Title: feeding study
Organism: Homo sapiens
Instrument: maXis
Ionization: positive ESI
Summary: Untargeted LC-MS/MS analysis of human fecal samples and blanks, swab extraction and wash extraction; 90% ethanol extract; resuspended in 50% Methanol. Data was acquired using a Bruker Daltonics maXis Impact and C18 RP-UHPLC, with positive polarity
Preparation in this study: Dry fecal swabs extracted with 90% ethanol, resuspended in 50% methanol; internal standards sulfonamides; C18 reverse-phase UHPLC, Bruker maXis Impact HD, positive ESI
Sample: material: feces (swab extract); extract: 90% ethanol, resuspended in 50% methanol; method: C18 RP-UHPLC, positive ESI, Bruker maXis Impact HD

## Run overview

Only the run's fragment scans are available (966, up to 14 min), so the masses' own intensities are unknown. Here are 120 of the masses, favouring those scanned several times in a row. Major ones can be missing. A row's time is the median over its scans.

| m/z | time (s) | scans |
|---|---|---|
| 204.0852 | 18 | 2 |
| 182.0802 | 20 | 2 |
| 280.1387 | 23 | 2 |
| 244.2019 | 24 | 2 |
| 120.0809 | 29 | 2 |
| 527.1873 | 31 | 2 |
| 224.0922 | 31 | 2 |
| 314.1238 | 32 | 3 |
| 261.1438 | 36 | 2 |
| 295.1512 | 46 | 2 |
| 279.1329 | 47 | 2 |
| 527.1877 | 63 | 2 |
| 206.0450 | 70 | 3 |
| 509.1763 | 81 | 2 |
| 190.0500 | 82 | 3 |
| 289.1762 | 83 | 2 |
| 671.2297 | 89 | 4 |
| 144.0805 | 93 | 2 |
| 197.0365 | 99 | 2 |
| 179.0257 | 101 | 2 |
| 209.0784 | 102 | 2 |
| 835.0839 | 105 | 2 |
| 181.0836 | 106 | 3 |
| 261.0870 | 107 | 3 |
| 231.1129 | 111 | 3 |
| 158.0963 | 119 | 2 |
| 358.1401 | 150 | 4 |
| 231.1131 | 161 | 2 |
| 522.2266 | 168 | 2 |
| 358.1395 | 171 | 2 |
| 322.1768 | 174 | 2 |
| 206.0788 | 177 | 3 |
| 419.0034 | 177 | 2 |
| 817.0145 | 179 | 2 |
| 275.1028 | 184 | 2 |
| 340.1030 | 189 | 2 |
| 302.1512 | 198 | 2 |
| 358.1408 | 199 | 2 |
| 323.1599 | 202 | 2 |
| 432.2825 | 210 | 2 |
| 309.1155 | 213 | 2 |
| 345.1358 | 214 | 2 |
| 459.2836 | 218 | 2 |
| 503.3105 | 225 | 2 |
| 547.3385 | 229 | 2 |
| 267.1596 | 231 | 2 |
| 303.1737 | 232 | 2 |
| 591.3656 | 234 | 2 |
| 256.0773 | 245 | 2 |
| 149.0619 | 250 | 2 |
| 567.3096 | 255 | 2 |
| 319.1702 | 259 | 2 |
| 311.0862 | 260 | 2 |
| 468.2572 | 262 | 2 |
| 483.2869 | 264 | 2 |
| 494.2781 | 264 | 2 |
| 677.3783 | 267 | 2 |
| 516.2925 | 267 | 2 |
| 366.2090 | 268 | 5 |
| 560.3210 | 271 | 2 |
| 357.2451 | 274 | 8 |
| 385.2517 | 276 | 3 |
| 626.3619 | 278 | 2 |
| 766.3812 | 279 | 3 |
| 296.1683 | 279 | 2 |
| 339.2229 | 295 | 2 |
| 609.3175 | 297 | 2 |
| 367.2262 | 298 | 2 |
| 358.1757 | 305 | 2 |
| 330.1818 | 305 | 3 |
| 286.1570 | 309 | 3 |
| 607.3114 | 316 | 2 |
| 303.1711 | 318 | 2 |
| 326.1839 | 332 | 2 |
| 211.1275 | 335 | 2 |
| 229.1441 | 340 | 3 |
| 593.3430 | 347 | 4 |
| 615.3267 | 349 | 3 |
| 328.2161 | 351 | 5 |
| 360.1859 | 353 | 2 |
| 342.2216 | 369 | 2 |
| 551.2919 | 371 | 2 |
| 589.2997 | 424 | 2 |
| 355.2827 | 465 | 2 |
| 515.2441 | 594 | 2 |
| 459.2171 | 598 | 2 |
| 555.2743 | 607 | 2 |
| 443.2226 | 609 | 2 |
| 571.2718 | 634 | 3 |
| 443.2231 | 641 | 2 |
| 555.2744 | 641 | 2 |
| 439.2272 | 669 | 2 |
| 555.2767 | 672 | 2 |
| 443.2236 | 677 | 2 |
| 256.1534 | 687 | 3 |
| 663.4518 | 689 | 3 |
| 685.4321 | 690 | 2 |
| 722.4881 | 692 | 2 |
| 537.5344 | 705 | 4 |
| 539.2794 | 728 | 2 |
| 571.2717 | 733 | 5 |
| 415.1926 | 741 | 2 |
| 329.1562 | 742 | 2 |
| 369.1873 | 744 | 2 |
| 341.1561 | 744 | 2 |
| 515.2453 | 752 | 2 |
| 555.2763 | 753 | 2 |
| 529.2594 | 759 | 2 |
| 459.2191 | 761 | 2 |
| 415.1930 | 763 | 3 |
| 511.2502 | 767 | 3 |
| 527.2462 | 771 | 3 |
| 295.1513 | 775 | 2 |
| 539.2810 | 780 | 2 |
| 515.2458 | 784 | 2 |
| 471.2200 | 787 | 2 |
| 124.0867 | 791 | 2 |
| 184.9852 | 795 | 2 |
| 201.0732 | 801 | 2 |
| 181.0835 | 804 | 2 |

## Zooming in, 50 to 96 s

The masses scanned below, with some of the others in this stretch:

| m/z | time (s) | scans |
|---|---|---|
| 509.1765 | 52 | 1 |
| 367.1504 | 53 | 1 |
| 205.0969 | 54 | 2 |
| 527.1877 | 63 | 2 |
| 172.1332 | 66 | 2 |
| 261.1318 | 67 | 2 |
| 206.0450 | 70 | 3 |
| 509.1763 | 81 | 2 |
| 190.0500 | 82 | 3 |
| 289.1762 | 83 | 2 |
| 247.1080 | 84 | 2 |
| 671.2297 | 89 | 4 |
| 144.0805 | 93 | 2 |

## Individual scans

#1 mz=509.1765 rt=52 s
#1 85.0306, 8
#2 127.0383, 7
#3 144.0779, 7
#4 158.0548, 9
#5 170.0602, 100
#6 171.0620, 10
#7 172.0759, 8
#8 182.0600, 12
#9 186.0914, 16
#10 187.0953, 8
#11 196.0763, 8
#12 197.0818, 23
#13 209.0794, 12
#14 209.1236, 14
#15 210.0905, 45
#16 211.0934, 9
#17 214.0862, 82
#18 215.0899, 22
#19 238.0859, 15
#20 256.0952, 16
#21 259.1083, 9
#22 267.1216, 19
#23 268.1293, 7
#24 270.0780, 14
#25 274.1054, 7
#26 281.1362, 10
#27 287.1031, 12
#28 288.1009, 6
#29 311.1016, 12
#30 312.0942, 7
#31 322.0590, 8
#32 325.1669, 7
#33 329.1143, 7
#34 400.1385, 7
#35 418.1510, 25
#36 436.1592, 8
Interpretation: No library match. Tentative formulas, best first: C23H29N2O11+ 0.12.

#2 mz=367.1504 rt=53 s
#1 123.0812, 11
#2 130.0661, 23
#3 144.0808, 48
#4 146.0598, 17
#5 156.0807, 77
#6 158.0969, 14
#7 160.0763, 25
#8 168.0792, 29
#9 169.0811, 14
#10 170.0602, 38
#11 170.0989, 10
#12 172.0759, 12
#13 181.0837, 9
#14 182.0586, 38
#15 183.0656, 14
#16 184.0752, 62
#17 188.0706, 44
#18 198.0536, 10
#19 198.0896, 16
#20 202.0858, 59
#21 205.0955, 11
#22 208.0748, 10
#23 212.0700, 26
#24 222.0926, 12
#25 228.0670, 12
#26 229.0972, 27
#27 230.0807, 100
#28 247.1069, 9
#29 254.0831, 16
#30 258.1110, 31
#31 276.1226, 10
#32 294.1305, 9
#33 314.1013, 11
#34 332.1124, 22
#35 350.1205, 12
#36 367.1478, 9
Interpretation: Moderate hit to 1-beta-D-Glucopyranosyl-L-tryptophan, NC(Cc1cn(C2OC(CO)C(O)C(O)C2O)c2ccccc12)C(=O)O; C17H22N2O7 as [M+H]+. The formula is firmer than the structure.
Peak assignments:
  130.0661 = C9H8N+
  144.0808 = C10H10N+
  146.0598 = C9H8NO+
  156.0807 = C11H10N+
  158.0969 = C11H12N+
  160.0763 = C10H10NO+
  168.0792 = C9H12O3+•
  170.0602 = C11H8NO+
  182.0586 = C12H8NO+
  184.0752 = C12H10NO+
  188.0706 = C11H10NO2+
  198.0896 = C10H14O4+•
  202.0858 = C12H12NO2+
  208.0748 = C14H10NO+
  222.0926 = C15H12NO+
  229.0972 = C13H13N2O2+
  230.0807 = C13H12NO3+
  258.1110 = C15H16NO3+
  276.1226 = C15H18NO4+ (loss of C2H5NO3)
  314.1013 = C17H16NO5+ (loss of 2 H2O + NH3)
  332.1124 = C17H18NO6+ (loss of H2O + NH3)
  367.1478 = C17H23N2O7+ precursor

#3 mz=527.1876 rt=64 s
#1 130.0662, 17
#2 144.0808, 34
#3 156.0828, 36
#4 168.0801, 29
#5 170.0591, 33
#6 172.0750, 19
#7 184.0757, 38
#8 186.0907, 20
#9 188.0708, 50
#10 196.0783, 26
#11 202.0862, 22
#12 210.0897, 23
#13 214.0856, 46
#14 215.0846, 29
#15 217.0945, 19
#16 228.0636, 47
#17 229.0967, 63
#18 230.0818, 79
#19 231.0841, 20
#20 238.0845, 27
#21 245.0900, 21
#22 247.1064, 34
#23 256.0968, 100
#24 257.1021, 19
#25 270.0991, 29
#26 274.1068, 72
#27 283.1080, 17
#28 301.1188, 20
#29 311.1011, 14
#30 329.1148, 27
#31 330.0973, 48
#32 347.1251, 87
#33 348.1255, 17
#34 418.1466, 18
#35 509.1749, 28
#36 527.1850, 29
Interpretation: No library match. Tentative formulas, best first: C23H31N2O12+ 0.50. Precursor loses H2O to 509.1749, C6H12O6 to 347.1251. Fragments with one fitting formula: 144.0808 C10H10N+, 130.0662 C9H8N+.

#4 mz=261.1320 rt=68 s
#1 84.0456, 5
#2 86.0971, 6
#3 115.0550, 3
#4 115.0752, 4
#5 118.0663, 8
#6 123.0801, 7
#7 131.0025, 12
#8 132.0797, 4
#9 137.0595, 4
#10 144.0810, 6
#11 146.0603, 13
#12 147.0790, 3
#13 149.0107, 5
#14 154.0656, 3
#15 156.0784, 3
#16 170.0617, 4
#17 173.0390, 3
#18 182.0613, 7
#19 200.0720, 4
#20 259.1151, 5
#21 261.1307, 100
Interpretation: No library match. No formula scored well. Precursor loses C6H10O4 to 115.0752. Fragments with one fitting formula: 118.0663 C8H8N+, 115.0550 C9H7+, 86.0971 C5H12N+, 84.0456 C4H6NO+.

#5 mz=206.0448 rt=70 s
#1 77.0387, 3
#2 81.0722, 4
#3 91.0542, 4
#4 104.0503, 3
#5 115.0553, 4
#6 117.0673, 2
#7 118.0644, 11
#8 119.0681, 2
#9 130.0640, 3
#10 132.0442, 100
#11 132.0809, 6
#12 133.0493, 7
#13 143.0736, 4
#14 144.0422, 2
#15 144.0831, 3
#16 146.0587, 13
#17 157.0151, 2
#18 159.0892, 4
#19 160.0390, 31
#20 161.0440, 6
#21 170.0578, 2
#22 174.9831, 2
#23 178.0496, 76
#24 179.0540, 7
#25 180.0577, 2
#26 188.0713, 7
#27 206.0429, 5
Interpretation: C10H7NO4, [M+H]+: xanthurenic acid or an isomer (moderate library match). O=C(O)c1cc(=O)c2cccc(O)c2[nH]1. Class: Organoheterocyclic compounds > Quinolines and derivatives.
Peak assignments:
  104.0503 = C7H6N+
  132.0442 = C8H6NO+ (loss of C2H2O3)
  160.0390 = C9H6NO2+ (loss of CH2O2)
  178.0496 = C9H8NO3+ (loss of CO)
  206.0429 = C10H8NO4+ precursor

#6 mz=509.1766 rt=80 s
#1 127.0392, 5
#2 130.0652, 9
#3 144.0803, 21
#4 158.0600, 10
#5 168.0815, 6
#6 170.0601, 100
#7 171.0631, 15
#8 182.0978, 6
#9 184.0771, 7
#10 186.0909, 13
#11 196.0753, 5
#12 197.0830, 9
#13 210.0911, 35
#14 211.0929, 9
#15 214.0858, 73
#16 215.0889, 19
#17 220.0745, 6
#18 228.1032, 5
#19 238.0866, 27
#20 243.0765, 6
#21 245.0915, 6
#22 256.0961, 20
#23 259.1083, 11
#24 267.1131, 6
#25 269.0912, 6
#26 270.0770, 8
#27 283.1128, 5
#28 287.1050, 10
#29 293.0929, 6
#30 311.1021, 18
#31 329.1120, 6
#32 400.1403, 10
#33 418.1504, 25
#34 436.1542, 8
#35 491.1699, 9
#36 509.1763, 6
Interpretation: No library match. No formula scored well. Fragments with one fitting formula: 144.0803 C10H10N+, 130.0652 C9H8N+.

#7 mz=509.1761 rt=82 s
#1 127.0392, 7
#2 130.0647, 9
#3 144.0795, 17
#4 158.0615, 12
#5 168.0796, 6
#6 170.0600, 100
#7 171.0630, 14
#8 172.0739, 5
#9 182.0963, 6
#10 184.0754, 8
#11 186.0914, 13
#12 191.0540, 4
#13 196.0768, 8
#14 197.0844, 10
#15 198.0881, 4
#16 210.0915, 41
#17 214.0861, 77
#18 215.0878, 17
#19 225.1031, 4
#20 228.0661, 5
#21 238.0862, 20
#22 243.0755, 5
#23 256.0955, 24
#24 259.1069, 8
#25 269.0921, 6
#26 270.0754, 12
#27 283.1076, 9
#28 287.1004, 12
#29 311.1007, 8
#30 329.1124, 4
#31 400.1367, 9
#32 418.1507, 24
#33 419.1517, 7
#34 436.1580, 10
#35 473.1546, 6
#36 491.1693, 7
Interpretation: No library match. Tentative formulas, best first: C23H29N2O11+ 0.48. Fragments with one fitting formula: 130.0647 C9H8N+.

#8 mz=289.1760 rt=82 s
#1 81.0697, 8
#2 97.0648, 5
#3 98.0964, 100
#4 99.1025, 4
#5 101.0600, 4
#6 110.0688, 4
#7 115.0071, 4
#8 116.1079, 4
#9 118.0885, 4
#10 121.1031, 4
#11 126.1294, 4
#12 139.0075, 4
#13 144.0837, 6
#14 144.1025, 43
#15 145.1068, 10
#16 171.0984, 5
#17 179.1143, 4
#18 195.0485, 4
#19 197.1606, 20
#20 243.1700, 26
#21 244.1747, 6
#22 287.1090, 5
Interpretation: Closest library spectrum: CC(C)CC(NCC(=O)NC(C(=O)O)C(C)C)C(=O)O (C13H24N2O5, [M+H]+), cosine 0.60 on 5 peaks; too weak to name it. Tentative formulas, best first: C13H25N2O5+ 0.43. Precursor loses CH2O2 to 243.1700. Fragments with one fitting formula: 144.1025 C7H14NO2+, 98.0964 C6H12N+, 81.0697 C6H9+.

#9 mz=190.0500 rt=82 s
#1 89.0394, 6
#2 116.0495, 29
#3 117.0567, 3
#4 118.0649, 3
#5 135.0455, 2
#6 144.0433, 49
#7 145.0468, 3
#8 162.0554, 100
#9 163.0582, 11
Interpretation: Likely Kynurenic acid, O=C(O)c1cc(=O)c2ccccc2[nH]1 (C10H7NO3, [M+H]+). Confidence 0.79. Class: Quinolines and derivatives.
Peak assignments:
  89.0394 = C7H5+
  116.0495 = C8H6N+ (loss of C2H2O3)
  144.0433 = C9H6NO+ (loss of CH2O2)
  162.0554 = C9H8NO2+ (loss of CO)
Candidates for C10H7NO3 [M+H]+, with the chance of each:
  Kynurenic acid, O=C(O)c1cc(=O)c2ccccc2[nH]1 0.79
  8-hydroxy-2-quinolinecarboxylic acid, O=C(O)c1ccc2cccc(O)c2n1 0.05
  none of these 0.16

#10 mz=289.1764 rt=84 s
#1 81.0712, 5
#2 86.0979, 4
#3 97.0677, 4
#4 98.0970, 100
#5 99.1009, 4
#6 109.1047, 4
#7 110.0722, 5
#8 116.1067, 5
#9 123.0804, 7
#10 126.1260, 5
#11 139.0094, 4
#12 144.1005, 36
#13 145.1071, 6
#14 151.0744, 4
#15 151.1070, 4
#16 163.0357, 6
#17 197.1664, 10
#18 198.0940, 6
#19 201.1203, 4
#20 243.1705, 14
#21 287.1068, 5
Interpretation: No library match. No formula scored well. Precursor loses CH2O2 to 243.1705. Fragments with one fitting formula: 145.1071 C5H13N4O+, 98.0970 C6H12N+.

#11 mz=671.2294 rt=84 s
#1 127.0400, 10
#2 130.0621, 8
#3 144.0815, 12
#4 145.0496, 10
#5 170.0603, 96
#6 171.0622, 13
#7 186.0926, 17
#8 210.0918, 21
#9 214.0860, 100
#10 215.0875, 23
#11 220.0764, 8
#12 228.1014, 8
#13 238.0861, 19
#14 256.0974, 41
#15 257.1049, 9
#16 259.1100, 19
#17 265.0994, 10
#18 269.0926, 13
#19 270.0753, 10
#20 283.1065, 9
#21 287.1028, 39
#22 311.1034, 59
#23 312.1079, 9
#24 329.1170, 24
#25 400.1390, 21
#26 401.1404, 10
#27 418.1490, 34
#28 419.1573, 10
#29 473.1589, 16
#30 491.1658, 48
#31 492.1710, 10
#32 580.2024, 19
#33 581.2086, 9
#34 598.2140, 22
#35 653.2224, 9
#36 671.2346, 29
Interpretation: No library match. Tentative formulas, best first: C29H39N2O16+ 0.49. Precursor loses C6H12O6 to 491.1658. Fragments with one fitting formula: 144.0815 C10H10N+.

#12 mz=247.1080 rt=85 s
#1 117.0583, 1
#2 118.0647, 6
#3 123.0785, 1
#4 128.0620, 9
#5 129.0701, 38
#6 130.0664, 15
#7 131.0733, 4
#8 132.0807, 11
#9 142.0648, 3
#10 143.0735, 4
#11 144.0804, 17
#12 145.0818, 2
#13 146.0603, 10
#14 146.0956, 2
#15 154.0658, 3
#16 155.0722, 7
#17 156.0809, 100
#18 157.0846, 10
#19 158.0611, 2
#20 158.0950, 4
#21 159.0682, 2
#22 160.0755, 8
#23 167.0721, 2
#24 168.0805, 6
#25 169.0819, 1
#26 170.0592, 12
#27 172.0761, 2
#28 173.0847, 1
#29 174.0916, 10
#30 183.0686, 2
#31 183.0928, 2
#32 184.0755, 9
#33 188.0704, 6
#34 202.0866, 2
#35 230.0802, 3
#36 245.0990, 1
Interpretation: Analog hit: a known compound | COC(=O)C1(C)NCCc2c1[nH]c1ccccc21 | [M+H]+ | delta +1.9793 | +O -CH2. So [M+H]+ of C13H14N2O3. Treat the relationship as a lead only.
Peak assignments:
  118.0647 = C8H8N+
  129.0701 = C10H9+
  142.0648 = C10H8N+
  144.0804 = C10H10N+
  146.0603 = C9H8NO+
  154.0658 = C11H8N+ (loss of C2H7NO3)
  156.0809 = C11H10N+ (loss of C2H5NO3)
  158.0611 = C10H8NO+ (loss of C3H7NO2)
  160.0755 = C10H10NO+ (loss of C3H5NO2)
  168.0805 = C12H10N+ (loss of CH5NO3)
  170.0592 = C11H8NO+ (loss of C2H7NO2)
  184.0755 = C12H10NO+ (loss of CH5NO2)
  188.0704 = C11H10NO2+ (loss of C2H5NO)
  202.0866 = C12H12NO2+ (loss of CH3NO)
  230.0802 = C13H12NO3+ (loss of NH3)

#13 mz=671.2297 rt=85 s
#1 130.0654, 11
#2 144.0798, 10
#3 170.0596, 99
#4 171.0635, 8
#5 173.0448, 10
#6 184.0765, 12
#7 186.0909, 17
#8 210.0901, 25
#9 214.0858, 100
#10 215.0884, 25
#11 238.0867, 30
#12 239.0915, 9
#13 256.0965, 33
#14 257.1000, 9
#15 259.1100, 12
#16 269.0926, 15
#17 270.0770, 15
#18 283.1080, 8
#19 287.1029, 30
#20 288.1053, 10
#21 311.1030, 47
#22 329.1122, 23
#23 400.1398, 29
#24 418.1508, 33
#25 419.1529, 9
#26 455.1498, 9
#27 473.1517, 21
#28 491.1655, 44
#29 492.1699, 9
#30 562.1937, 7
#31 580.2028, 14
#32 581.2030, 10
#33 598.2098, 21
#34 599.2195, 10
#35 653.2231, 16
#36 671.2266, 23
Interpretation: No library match. Tentative formulas, best first: C29H39N2O16+ 0.19. Precursor loses C6H12O6 to 491.1655. Fragments with one fitting formula: 130.0654 C9H8N+.

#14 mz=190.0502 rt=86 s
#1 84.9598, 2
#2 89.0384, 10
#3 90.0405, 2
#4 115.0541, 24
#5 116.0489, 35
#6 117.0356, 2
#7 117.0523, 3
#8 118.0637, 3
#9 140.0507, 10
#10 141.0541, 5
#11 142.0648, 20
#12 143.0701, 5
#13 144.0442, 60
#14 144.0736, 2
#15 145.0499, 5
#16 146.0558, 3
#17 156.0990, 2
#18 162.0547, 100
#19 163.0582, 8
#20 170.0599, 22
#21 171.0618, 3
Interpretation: Likely Kynurenic acid, O=C(O)c1cc(=O)c2ccccc2[nH]1 (C10H7NO3, [M+H]+). Confidence 0.85. Class: Quinolines and derivatives.
Peak assignments:
  89.0384 = C7H5+
  115.0541 = C9H7+ (loss of CHNO3)
  116.0489 = C8H6N+ (loss of C2H2O3)
  144.0442 = C9H6NO+ (loss of CH2O2)
  162.0547 = C9H8NO2+ (loss of CO)
Candidates for C10H7NO3 [M+H]+, with the chance of each:
  Kynurenic acid, O=C(O)c1cc(=O)c2ccccc2[nH]1 0.85
  none of these 0.15

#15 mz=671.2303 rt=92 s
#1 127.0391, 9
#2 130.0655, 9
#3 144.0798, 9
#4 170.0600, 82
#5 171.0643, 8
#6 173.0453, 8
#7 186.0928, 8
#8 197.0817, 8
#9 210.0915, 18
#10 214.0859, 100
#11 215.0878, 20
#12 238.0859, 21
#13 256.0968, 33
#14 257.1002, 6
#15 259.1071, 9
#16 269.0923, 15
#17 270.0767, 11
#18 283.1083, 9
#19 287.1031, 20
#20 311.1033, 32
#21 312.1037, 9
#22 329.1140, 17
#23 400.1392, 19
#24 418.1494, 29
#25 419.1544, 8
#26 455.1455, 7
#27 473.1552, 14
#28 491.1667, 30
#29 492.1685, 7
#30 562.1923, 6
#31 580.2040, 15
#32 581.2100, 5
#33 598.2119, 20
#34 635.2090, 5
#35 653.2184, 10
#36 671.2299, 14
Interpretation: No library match. Tentative formulas, best first: C29H39N2O16+ 0.48. Precursor loses C6H12O6 to 491.1667. Fragments with one fitting formula: 130.0655 C9H8N+.

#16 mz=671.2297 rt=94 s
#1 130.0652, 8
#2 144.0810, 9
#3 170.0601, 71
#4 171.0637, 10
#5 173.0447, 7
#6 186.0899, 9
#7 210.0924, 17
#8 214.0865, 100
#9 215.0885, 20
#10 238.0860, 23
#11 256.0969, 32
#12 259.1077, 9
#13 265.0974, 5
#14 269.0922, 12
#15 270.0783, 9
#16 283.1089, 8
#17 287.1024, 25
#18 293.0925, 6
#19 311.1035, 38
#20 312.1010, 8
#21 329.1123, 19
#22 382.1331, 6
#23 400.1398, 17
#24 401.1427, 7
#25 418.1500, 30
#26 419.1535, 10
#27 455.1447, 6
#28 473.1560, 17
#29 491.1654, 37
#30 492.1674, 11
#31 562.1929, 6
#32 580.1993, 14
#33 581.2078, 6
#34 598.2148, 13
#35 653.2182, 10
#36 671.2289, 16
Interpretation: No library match. Tentative formulas, best first: C29H39N2O16+ 0.49. Precursor loses C6H12O6 to 491.1654. Fragments with one fitting formula: 144.0810 C10H10N+, 130.0652 C9H8N+.

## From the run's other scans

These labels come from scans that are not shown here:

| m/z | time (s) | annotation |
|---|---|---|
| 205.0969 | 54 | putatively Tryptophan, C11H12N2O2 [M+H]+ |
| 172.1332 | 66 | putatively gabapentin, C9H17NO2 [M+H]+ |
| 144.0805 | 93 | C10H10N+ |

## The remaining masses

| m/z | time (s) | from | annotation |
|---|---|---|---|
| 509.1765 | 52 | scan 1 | unlabelled |
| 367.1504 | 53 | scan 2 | tentatively 1-beta-D-Glucopyranosyl-L-tryptophan or an isomer, C17H22N2O7 [M+H]+ |
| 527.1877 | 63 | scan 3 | unlabelled |
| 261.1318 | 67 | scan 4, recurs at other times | unlabelled (perhaps background, or a peak's tail) |
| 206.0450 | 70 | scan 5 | tentatively xanthurenic acid or an isomer, C10H7NO4 [M+H]+ |
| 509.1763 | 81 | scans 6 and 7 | unlabelled |
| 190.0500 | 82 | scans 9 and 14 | likely Kynurenic acid, C10H7NO3 [M+H]+ |
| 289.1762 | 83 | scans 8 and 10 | unlabelled |
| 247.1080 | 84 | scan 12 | probably C13H14N2O3 [M+H]+ |
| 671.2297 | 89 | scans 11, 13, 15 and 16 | unlabelled |